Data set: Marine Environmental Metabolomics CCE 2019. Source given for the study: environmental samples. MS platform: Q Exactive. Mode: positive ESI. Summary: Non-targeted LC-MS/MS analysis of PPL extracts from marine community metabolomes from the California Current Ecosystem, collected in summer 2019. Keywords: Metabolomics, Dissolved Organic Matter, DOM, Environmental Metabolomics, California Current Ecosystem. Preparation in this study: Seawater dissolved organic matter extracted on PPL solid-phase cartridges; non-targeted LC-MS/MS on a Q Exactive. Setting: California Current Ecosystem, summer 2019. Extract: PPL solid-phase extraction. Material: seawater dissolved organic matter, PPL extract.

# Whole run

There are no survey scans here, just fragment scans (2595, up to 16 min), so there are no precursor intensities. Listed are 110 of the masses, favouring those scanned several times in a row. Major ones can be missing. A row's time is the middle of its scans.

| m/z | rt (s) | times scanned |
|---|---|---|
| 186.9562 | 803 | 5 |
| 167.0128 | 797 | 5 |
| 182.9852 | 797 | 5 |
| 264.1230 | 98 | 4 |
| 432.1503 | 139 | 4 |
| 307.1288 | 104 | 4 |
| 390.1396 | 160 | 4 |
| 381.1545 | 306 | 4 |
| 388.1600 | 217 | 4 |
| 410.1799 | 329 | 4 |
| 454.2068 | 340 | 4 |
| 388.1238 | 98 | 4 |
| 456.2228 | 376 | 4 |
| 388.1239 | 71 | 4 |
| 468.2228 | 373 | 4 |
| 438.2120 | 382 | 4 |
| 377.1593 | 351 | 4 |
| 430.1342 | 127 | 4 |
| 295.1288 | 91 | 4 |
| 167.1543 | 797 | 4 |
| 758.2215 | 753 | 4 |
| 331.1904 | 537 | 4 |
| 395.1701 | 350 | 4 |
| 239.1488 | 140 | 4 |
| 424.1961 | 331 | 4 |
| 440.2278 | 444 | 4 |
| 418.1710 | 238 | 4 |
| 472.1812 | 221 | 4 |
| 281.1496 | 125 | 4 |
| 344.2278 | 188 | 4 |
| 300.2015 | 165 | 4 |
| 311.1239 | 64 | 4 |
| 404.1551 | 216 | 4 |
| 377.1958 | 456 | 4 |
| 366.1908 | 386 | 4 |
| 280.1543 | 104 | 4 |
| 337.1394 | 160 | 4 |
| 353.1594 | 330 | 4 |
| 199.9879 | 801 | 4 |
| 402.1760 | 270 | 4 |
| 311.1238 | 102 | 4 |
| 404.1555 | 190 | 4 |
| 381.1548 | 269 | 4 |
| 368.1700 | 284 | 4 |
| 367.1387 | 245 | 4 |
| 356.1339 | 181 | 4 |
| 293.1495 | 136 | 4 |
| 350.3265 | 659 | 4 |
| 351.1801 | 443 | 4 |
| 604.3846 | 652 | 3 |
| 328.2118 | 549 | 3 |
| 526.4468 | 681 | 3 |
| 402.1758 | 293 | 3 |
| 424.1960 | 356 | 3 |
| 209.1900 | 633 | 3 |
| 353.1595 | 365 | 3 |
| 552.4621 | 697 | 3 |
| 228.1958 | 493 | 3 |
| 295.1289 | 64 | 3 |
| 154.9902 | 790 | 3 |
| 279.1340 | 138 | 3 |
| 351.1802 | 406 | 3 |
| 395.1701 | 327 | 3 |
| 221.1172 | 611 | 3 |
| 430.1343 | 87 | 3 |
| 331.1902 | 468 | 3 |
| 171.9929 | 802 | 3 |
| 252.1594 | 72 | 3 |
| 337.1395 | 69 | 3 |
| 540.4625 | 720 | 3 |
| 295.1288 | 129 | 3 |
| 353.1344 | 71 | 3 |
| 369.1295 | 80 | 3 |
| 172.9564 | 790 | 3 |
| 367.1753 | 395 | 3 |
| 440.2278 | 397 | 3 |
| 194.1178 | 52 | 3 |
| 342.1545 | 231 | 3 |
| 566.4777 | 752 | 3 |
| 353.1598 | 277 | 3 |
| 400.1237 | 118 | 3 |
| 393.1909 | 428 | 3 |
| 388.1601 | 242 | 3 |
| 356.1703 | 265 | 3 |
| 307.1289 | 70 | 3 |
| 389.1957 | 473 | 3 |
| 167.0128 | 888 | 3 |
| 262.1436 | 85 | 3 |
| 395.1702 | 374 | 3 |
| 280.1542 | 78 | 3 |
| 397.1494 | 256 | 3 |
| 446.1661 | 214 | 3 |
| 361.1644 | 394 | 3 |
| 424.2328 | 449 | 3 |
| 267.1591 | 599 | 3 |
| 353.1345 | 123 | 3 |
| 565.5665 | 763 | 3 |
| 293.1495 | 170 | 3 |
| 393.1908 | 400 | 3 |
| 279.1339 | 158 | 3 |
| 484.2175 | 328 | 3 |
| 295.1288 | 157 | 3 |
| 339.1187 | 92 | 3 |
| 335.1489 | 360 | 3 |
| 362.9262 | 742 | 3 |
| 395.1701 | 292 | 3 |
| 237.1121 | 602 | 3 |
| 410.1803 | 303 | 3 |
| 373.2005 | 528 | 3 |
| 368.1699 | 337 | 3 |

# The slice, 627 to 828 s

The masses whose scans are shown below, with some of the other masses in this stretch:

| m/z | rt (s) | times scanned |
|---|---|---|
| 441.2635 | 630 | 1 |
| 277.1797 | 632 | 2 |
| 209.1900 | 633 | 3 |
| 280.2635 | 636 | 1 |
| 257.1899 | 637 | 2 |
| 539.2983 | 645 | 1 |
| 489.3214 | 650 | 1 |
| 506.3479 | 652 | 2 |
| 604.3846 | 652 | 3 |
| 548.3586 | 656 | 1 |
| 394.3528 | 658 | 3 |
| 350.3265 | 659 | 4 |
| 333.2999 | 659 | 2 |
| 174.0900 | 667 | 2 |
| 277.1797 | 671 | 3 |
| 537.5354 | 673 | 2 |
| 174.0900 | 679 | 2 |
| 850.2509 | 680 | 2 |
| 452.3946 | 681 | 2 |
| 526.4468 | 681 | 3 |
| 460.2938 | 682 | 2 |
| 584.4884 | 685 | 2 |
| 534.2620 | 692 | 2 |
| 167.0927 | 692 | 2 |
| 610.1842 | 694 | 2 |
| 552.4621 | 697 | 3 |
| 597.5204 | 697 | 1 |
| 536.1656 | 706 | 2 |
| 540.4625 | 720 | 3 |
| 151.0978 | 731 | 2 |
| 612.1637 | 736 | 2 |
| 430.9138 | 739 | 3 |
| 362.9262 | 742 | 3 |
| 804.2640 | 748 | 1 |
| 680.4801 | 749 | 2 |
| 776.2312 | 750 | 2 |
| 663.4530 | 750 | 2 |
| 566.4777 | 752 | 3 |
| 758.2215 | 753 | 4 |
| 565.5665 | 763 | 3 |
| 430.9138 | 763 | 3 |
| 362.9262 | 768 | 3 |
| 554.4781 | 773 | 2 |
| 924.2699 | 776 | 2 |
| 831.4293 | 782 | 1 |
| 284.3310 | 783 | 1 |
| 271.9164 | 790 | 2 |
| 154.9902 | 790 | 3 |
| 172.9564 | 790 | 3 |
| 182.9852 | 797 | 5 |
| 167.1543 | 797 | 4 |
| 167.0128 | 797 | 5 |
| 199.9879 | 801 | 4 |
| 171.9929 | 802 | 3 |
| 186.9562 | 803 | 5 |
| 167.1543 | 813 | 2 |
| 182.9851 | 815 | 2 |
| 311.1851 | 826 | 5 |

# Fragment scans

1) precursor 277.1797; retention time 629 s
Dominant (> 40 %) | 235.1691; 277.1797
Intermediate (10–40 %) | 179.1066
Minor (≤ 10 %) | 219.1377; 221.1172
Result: Likely formula C17H24O3 ([M+H]+, ion C17H25O3+).
Peak assignments:
- 179.1066 = C11H15O2+ (loss of C6H10O)
- 235.1691 = C15H23O2+ (loss of C2H2O)
- 277.1797 = C17H25O3+ precursor
Chance of each structure for C17H24O3 [M+H]+:
- (3,6-ditert-butyl-2-formylphenyl) acetate, CC(=O)Oc1c(C(C)(C)C)ccc(C(C)(C)C)c1C=O: 9%
- (2,6-ditert-butyl-4-formylphenyl) acetate, CC(=O)Oc1c(C(C)(C)C)cc(C=O)cc1C(C)(C)C: 4%
- CC(=O)OC=C1C=C(C(C)(C)C)C(=O)C(C(C)(C)C)=C1: 3%
- something else: 84%

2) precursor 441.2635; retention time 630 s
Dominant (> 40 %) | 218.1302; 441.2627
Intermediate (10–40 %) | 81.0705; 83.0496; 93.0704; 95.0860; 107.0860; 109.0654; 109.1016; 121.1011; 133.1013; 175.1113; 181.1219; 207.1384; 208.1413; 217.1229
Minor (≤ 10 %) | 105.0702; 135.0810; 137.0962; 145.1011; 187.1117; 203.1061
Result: Ion formula C27H37O5+; adduct and structure open.
Peak assignments:
- 81.0705 = C6H9+
- 83.0496 = C5H7O+
- 93.0704 = C7H9+
- 95.0860 = C7H11+
- 105.0702 = C8H9+
- 107.0860 = C8H11+
- 109.0654 = C7H9O+
- 109.1016 = C8H13+
- 121.1011 = C9H13+
- 135.0810 = C9H11O+
- 137.0962 = C9H13O+
- 175.1113 = C12H15O+
- 181.1219 = C11H17O2+
- 187.1117 = C13H15O+
- 207.1384 = C13H19O2+
- 217.1229 = C14H17O2+
- 218.1302 = C14H18O2+•
- 441.2627 = C27H37O5+ precursor

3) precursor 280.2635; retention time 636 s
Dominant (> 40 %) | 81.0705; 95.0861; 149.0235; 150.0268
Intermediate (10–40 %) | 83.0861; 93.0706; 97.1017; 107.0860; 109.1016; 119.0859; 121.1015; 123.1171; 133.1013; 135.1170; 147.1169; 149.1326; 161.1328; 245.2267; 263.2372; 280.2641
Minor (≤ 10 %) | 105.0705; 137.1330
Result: Ion formula C18H34NO+; adduct and structure open. Class: Fatty Acyls.
Peak assignments:
- 81.0705 = C6H9+
- 83.0861 = C6H11+
- 93.0706 = C7H9+
- 95.0861 = C7H11+
- 97.1017 = C7H13+
- 105.0705 = C8H9+
- 107.0860 = C8H11+
- 109.1016 = C8H13+
- 119.0859 = C9H11+
- 121.1015 = C9H13+
- 123.1171 = C9H15+
- 135.1170 = C10H15+
- 137.1330 = C10H17+
- 147.1169 = C11H15+
- 149.1326 = C11H17+
- 245.2267 = C18H29+ (loss of H2O + NH3)
- 263.2372 = C18H31O+ (loss of NH3)
- 280.2641 = C18H34NO+ precursor

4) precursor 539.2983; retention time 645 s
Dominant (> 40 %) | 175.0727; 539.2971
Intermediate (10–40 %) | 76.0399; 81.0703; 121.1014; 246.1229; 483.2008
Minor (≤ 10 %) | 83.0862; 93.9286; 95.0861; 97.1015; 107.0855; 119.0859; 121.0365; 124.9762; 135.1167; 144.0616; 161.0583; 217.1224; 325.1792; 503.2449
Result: Tentative composition C30H44NaO7+.
Peak assignments:
- 81.0703 = C6H9+
- 83.0862 = C6H11+
- 95.0861 = C7H11+
- 97.1015 = C7H13+
- 107.0855 = C8H11+
- 119.0859 = C9H11+
- 121.1014 = C9H13+
- 135.1167 = C10H15+
- 161.0583 = C8H10NaO2+
- 175.0727 = C9H12NaO2+
- 217.1224 = C14H17O2+
- 246.1229 = C13H19NaO3+•
- 325.1792 = C19H26NaO3+
- 539.2971 = C30H44NaO7+ precursor

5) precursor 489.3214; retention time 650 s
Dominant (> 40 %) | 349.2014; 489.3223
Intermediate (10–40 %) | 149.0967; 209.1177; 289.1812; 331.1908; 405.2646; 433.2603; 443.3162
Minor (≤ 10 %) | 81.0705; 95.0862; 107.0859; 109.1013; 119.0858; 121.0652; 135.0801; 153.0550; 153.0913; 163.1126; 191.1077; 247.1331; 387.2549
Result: Ion formula C29H45O6+; adduct and structure open.
Peak assignments:
- 81.0705 = C6H9+
- 95.0862 = C7H11+
- 107.0859 = C8H11+
- 109.1013 = C8H13+
- 119.0858 = C9H11+
- 121.0652 = C8H9O+
- 135.0801 = C9H11O+
- 149.0967 = C10H13O+
- 153.0550 = C8H9O3+
- 153.0913 = C9H13O2+
- 163.1126 = C11H15O+
- 191.1077 = C12H15O2+
- 209.1177 = C12H17O3+
- 247.1331 = C15H19O3+
- 289.1812 = C18H25O3+
- 331.1908 = C20H27O4+
- 349.2014 = C20H29O5+
- 387.2549 = C24H35O4+
- 405.2646 = C24H37O5+ (loss of C5H8O)
- 433.2603 = C25H37O6+ (loss of C4H8)
- 443.3162 = C28H43O4+ (loss of CH2O2)
- 489.3223 = C29H45O6+ precursor

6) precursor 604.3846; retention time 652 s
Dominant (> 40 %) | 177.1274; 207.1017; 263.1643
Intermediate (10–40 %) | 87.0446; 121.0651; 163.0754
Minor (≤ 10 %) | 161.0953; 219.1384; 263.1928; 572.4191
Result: [M+NH4]+ of C34H50O8, probably Cc1cc(CCC(=O)OCCOCCOCCOC(=O)CCc2cc(C)c(O)c(C(C)(C)C)c2)cc(C(C)(C)C)c1O.
Peak assignments:
- 87.0446 = C4H7O2+
- 121.0651 = C8H9O+
- 163.0754 = C10H11O2+
- 177.1274 = C12H17O+ (*Cc1cc(C)c(O)c(C(C)(C)C)c1)
- 207.1017 = C12H15O3+
- 219.1384 = C14H19O2+ (*C(=O)CCc1cc(C)c(O)c(C(C)(C)C)c1)
- 263.1643 = C16H23O3+ (*CCOC(=O)CCc1cc(C)c(O)c(C(C)(C)C)c1)
Chance of each structure for C34H50O8 [M+NH4]+:
- Cc1cc(CCC(=O)OCCOCCOCCOC(=O)CCc2cc(C)c(O)c(C(C)(C)C)c2)cc(C(C)(C)C)c1O: 84%
- something else: 16%

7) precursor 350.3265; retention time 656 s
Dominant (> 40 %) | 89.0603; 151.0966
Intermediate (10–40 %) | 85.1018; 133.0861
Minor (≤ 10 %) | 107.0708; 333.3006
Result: [M+NH4]+ of C19H40O4; a weak lead is 2-[2-(2-tridecoxyethoxy)ethoxy]ethanol, CCCCCCCCCCCCCOCCOCCOCCO or something close to it. Class: Organooxygen compounds.
Peak assignments:
- 85.1018 = C6H13+
- 107.0708 = C4H11O3+
- 151.0966 = C6H15O4+
- 333.3006 = C19H41O4+ (loss of NH3)

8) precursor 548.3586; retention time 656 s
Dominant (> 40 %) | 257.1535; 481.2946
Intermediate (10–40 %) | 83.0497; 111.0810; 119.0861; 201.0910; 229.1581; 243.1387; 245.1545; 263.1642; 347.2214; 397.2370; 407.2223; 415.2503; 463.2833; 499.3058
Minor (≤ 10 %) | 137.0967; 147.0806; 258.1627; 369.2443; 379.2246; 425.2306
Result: Tentative composition C31H50NO7+.
Peak assignments:
- 83.0497 = C5H7O+
- 111.0810 = C7H11O+
- 119.0861 = C9H11+
- 137.0967 = C9H13O+
- 147.0806 = C10H11O+
- 201.0910 = C13H13O2+
- 243.1387 = C16H19O2+
- 245.1545 = C16H21O2+
- 257.1535 = C17H21O2+
- 263.1642 = C16H23O3+
- 369.2443 = C24H33O3+
- 415.2503 = C25H35O5+
- 499.3058 = C30H43O6+

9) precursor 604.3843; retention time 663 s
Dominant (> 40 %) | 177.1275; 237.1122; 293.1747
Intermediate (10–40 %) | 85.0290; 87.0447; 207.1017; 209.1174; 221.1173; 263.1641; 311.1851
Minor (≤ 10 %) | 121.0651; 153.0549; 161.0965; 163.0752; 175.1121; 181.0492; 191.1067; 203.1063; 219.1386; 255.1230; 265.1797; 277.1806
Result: Tentatively Cc1cc(CCC(=O)OCCOCCOCCOC(=O)CCc2cc(C)c(O)c(C(C)(C)C)c2)cc(C(C)(C)C)c1O (C34H50O8, [M+NH4]+). Class: Benzene and substituted derivatives.
Peak assignments:
- 85.0290 = C4H5O2+
- 87.0447 = C4H7O2+
- 121.0651 = C8H9O+
- 175.1121 = C12H15O+
- 177.1275 = C12H17O+
- 181.0492 = C9H9O4+
- 203.1063 = C13H15O2+
- 207.1017 = C12H15O3+
- 209.1174 = C12H17O3+
- 221.1173 = C13H17O3+
- 237.1122 = C13H17O4+
- 255.1230 = C13H19O5+
- 263.1641 = C16H23O3+
- 293.1747 = C17H25O4+
Chance of each structure for C34H50O8 [M+NH4]+:
- Cc1cc(CCC(=O)OCCOCCOCCOC(=O)CCc2cc(C)c(O)c(C(C)(C)C)c2)cc(C(C)(C)C)c1O: 64%
- Cc1cc(CCC(=O)OCCCOCOCCOC(=O)CCc2cc(C)c(O)c(C(C)(C)C)c2)cc(C(C)(C)C)c1O: 3%
- something else: 33%

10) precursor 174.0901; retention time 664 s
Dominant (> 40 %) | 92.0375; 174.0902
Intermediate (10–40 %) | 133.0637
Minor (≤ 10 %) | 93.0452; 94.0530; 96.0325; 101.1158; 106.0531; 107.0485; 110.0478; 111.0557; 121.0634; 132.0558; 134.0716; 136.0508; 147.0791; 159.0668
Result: Precursor loses HCN to 147.0791. Small ions: 134.0716 C7H8N3+, 132.0558 C7H6N3+.

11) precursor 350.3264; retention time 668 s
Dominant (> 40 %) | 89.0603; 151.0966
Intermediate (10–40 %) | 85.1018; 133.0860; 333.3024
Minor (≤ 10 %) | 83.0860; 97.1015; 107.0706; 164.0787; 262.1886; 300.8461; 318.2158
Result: [M+NH4]+ of C19H40O4; a weak lead is 2-[2-(2-tridecoxyethoxy)ethoxy]ethanol, CCCCCCCCCCCCCOCCOCCOCCO or something close to it.
Peak assignments:
- 85.1018 = C6H13+
- 97.1015 = C7H13+
- 107.0706 = C4H11O3+
- 151.0966 = C6H15O4+

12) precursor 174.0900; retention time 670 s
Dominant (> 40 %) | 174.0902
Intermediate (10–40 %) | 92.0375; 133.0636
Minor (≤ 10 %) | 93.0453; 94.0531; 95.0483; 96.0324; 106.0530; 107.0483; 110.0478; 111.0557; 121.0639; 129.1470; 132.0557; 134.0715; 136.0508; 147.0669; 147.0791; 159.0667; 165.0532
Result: Precursor loses HCN to 147.0791. Small ions: 134.0715 C7H8N3+, 132.0557 C7H6N3+.

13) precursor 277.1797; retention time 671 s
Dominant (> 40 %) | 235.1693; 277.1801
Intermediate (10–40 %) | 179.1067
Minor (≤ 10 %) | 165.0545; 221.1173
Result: Likely formula C17H24O3 ([M+H]+, ion C17H25O3+).
Peak assignments:
- 179.1067 = C11H15O2+ (loss of C6H10O)
- 221.1173 = C13H17O3+ (loss of C4H8)
- 235.1693 = C15H23O2+ (loss of C2H2O)
- 277.1801 = C17H25O3+ precursor
Chance of each structure for C17H24O3 [M+H]+:
- (3,6-ditert-butyl-2-formylphenyl) acetate, CC(=O)Oc1c(C(C)(C)C)ccc(C(C)(C)C)c1C=O: 9%
- (2,6-ditert-butyl-4-formylphenyl) acetate, CC(=O)Oc1c(C(C)(C)C)cc(C=O)cc1C(C)(C)C: 4%
- CC(=O)OC=C1C=C(C(C)(C)C)C(=O)C(C(C)(C)C)=C1: 3%
- something else: 84%

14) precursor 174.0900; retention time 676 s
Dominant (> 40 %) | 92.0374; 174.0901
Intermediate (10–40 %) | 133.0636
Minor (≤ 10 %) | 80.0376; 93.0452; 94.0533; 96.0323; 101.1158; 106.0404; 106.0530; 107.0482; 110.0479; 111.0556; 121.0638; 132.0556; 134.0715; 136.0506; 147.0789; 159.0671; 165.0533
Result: Precursor loses HCN to 147.0789. Small ions: 134.0715 C7H8N3+, 132.0556 C7H6N3+.

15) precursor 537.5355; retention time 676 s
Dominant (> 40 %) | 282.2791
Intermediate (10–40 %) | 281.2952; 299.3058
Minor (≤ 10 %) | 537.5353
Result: [M+H]+ of C34H68N2O2; probably N-[2-(hexadecanoylamino)ethyl]hexadecanamide, CCCCCCCCCCCCCCCC(=O)NCCNC(=O)CCCCCCCCCCCCCCC or a near isomer.
Peak assignments:
- 281.2952 = C18H37N2+
- 282.2791 = C18H36NO+
- 299.3058 = C18H39N2O+
- 537.5353 = C34H69N2O2+ precursor

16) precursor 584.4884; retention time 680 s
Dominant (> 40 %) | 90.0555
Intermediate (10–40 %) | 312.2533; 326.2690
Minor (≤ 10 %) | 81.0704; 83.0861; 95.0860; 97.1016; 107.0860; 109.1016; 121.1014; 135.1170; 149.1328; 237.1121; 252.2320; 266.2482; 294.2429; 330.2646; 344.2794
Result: Tentative composition C34H66NO6+. Class: Carboxylic acids and derivatives.
Peak assignments:
- 81.0704 = C6H9+
- 90.0555 = C3H8NO2+
- 121.1014 = C9H13+
- 135.1170 = C10H15+
- 312.2533 = C18H34NO3+
- 326.2690 = C19H36NO3+
- 330.2646 = C18H36NO4+

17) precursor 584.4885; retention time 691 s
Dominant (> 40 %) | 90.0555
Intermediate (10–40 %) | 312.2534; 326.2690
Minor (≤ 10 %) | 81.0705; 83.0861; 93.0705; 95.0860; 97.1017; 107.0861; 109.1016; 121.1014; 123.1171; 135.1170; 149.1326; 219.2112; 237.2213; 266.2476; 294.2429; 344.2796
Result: Tentative composition C34H66NO6+.
Peak assignments:
- 90.0555 = C3H8NO2+
- 97.1017 = C7H13+
- 121.1014 = C9H13+
- 135.1170 = C10H15+
- 237.2213 = C16H29O+
- 266.2476 = C17H32NO+
- 312.2534 = C18H34NO3+
- 326.2690 = C19H36NO3+
- 344.2796 = C19H38NO4+

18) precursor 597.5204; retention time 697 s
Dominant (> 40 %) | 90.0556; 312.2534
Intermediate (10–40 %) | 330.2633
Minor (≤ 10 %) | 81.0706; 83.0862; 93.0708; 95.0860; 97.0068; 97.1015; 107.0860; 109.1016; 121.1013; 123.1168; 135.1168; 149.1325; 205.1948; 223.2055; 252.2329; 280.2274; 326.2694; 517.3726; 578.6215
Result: Ion formula C35H69N2O5+; adduct and structure open. Class: Carboxylic acids and derivatives.
Peak assignments:
- 81.0706 = C6H9+
- 83.0862 = C6H11+
- 90.0556 = C3H8NO2+
- 95.0860 = C7H11+
- 107.0860 = C8H11+
- 109.1016 = C8H13+
- 121.1013 = C9H13+
- 123.1168 = C9H15+
- 135.1168 = C10H15+
- 149.1325 = C11H17+
- 205.1948 = C15H25+
- 223.2055 = C15H27O+
- 252.2329 = C16H30NO+
- 280.2274 = C17H30NO2+
- 312.2534 = C18H34NO3+

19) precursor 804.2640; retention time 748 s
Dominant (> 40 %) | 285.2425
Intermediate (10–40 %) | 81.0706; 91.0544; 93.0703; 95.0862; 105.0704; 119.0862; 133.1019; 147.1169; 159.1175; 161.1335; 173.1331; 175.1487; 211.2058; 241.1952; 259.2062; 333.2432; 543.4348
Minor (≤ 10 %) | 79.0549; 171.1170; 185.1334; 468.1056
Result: Small ions: 173.1331 C13H17+, 171.1170 C13H15+, 159.1175 C12H15+, 147.1169 C11H15+, 119.0862 C9H11+, 105.0704 C8H9+, 95.0862 C7H11+, 93.0703 C7H9+, 91.0544 C7H7+, 81.0706 C6H9+, 79.0549 C6H7+.

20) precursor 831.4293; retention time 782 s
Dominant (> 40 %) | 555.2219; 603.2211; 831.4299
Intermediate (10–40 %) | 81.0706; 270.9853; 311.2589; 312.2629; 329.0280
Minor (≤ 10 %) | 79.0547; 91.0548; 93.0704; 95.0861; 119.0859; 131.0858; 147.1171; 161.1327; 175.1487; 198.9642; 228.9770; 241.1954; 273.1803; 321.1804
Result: Small ions: 161.1327 C12H17+, 147.1171 C11H15+, 131.0858 C10H11+, 119.0859 C9H11+, 95.0861 C7H11+, 93.0704 C7H9+, 91.0548 C7H7+, 79.0547 C6H7+.

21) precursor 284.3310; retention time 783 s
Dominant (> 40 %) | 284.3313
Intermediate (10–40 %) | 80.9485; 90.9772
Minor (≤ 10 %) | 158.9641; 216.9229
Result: Likely inorganic or metal-containing ion.

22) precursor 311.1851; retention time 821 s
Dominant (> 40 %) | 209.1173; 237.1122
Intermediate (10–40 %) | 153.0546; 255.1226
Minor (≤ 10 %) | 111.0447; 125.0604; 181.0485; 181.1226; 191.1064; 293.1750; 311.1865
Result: Likely formula C17H26O5 ([M+H]+, ion C17H27O5+).
Peak assignments:
- 111.0447 = C6H7O2+
- 153.0546 = C8H9O3+
- 191.1064 = C12H15O2+
- 209.1173 = C12H17O3+
- 237.1122 = C13H17O4+ (loss of C4H10O)
- 255.1226 = C13H19O5+ (loss of C4H8)
- 293.1750 = C17H25O4+ (loss of H2O)
- 311.1865 = C17H27O5+ precursor

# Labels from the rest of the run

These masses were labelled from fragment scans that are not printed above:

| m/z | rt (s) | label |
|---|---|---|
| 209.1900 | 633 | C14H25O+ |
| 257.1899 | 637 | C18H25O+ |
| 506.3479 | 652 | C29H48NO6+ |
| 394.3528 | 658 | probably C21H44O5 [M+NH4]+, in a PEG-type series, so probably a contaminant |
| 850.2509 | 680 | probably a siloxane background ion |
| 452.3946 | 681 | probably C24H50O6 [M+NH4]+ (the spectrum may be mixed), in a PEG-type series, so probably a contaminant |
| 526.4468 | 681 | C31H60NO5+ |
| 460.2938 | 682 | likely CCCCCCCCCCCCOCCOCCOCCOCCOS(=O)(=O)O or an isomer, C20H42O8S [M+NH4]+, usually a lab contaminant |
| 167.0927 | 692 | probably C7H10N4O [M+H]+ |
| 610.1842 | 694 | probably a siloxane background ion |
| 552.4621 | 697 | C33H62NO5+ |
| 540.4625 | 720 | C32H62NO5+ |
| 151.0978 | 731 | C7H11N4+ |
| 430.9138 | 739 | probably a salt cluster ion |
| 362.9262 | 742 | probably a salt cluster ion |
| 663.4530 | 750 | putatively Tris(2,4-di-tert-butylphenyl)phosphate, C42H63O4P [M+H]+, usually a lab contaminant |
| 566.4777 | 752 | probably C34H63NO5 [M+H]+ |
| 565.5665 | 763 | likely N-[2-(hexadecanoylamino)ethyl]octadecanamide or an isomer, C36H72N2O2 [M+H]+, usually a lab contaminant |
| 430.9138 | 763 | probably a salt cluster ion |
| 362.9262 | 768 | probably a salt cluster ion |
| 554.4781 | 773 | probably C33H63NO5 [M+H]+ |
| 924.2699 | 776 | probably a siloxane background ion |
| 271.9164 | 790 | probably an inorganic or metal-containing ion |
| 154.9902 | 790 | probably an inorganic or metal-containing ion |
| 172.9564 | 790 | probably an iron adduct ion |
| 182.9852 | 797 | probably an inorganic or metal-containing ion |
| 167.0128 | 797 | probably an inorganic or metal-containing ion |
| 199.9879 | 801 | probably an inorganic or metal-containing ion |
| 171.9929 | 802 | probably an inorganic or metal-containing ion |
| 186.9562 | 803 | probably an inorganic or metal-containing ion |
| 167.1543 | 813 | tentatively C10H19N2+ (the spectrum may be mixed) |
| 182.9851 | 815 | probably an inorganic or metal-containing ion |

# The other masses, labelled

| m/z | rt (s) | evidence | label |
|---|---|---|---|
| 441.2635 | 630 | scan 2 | C27H37O5+ |
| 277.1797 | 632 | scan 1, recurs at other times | probably C17H24O3 [M+H]+ (perhaps background, or a peak's tail) |
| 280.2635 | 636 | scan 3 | C18H34NO+ |
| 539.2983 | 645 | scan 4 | tentatively C30H44NaO7+ |
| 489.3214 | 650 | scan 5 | C29H45O6+ |
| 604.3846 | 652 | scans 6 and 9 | likely Cc1cc(CCC(=O)OCCOCCOCCOC(=O)CCc2cc(C)c(O)c(C(C)(C)C)c2)cc(C(C)(C)C)c1O, C34H50O8 [M+NH4]+, usually a lab contaminant |
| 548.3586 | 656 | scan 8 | tentatively C31H50NO7+ |
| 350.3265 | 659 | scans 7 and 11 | tentatively 2-[2-(2-tridecoxyethoxy)ethoxy]ethanol or an isomer, C19H40O4 [M+NH4]+, usually a lab contaminant |
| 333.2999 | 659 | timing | probably [M+H]+ of the molecule that gives 350.3265 (tentatively 2-[2-(2-tridecoxyethoxy)ethoxy]ethanol or an isomer), usually a lab contaminant |
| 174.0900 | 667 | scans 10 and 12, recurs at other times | not assigned (perhaps background, or a peak's tail) |
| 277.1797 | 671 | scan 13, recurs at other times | probably C17H24O3 [M+H]+ (perhaps background, or a peak's tail) |
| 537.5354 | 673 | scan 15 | likely N-[2-(hexadecanoylamino)ethyl]hexadecanamide or an isomer, C34H68N2O2 [M+H]+, usually a lab contaminant |
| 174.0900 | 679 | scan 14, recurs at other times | not assigned (perhaps background, or a peak's tail) |
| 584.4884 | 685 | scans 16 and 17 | tentatively C34H66NO6+ |
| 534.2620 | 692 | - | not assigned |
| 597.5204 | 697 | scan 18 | C35H69N2O5+ |
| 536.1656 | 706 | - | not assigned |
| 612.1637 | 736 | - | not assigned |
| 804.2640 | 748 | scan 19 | not assigned |
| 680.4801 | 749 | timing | probably [M+NH4]+ of the molecule that gives 663.4530 (putatively Tris(2,4-di-tert-butylphenyl)phosphate), usually a lab contaminant |
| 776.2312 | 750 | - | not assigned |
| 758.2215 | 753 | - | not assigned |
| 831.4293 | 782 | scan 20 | not assigned |
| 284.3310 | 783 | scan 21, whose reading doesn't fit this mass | not assigned |
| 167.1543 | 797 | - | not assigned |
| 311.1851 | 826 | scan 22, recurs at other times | probably C17H26O5 [M+H]+ (perhaps background, or a peak's tail) |

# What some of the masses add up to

- At 659 s, 2 masses probably come from one molecule, tentatively 2-[2-(2-tridecoxyethoxy)ethoxy]ethanol or an isomer (C19H40O4), usually a lab contaminant: 350.3265 [M+NH4]+ and 333.2999 [M+H]+.
- At 750 s, 2 masses probably come from one molecule, putatively Tris(2,4-di-tert-butylphenyl)phosphate (C42H63O4P), usually a lab contaminant: 663.4530 [M+H]+ and 680.4801 [M+NH4]+.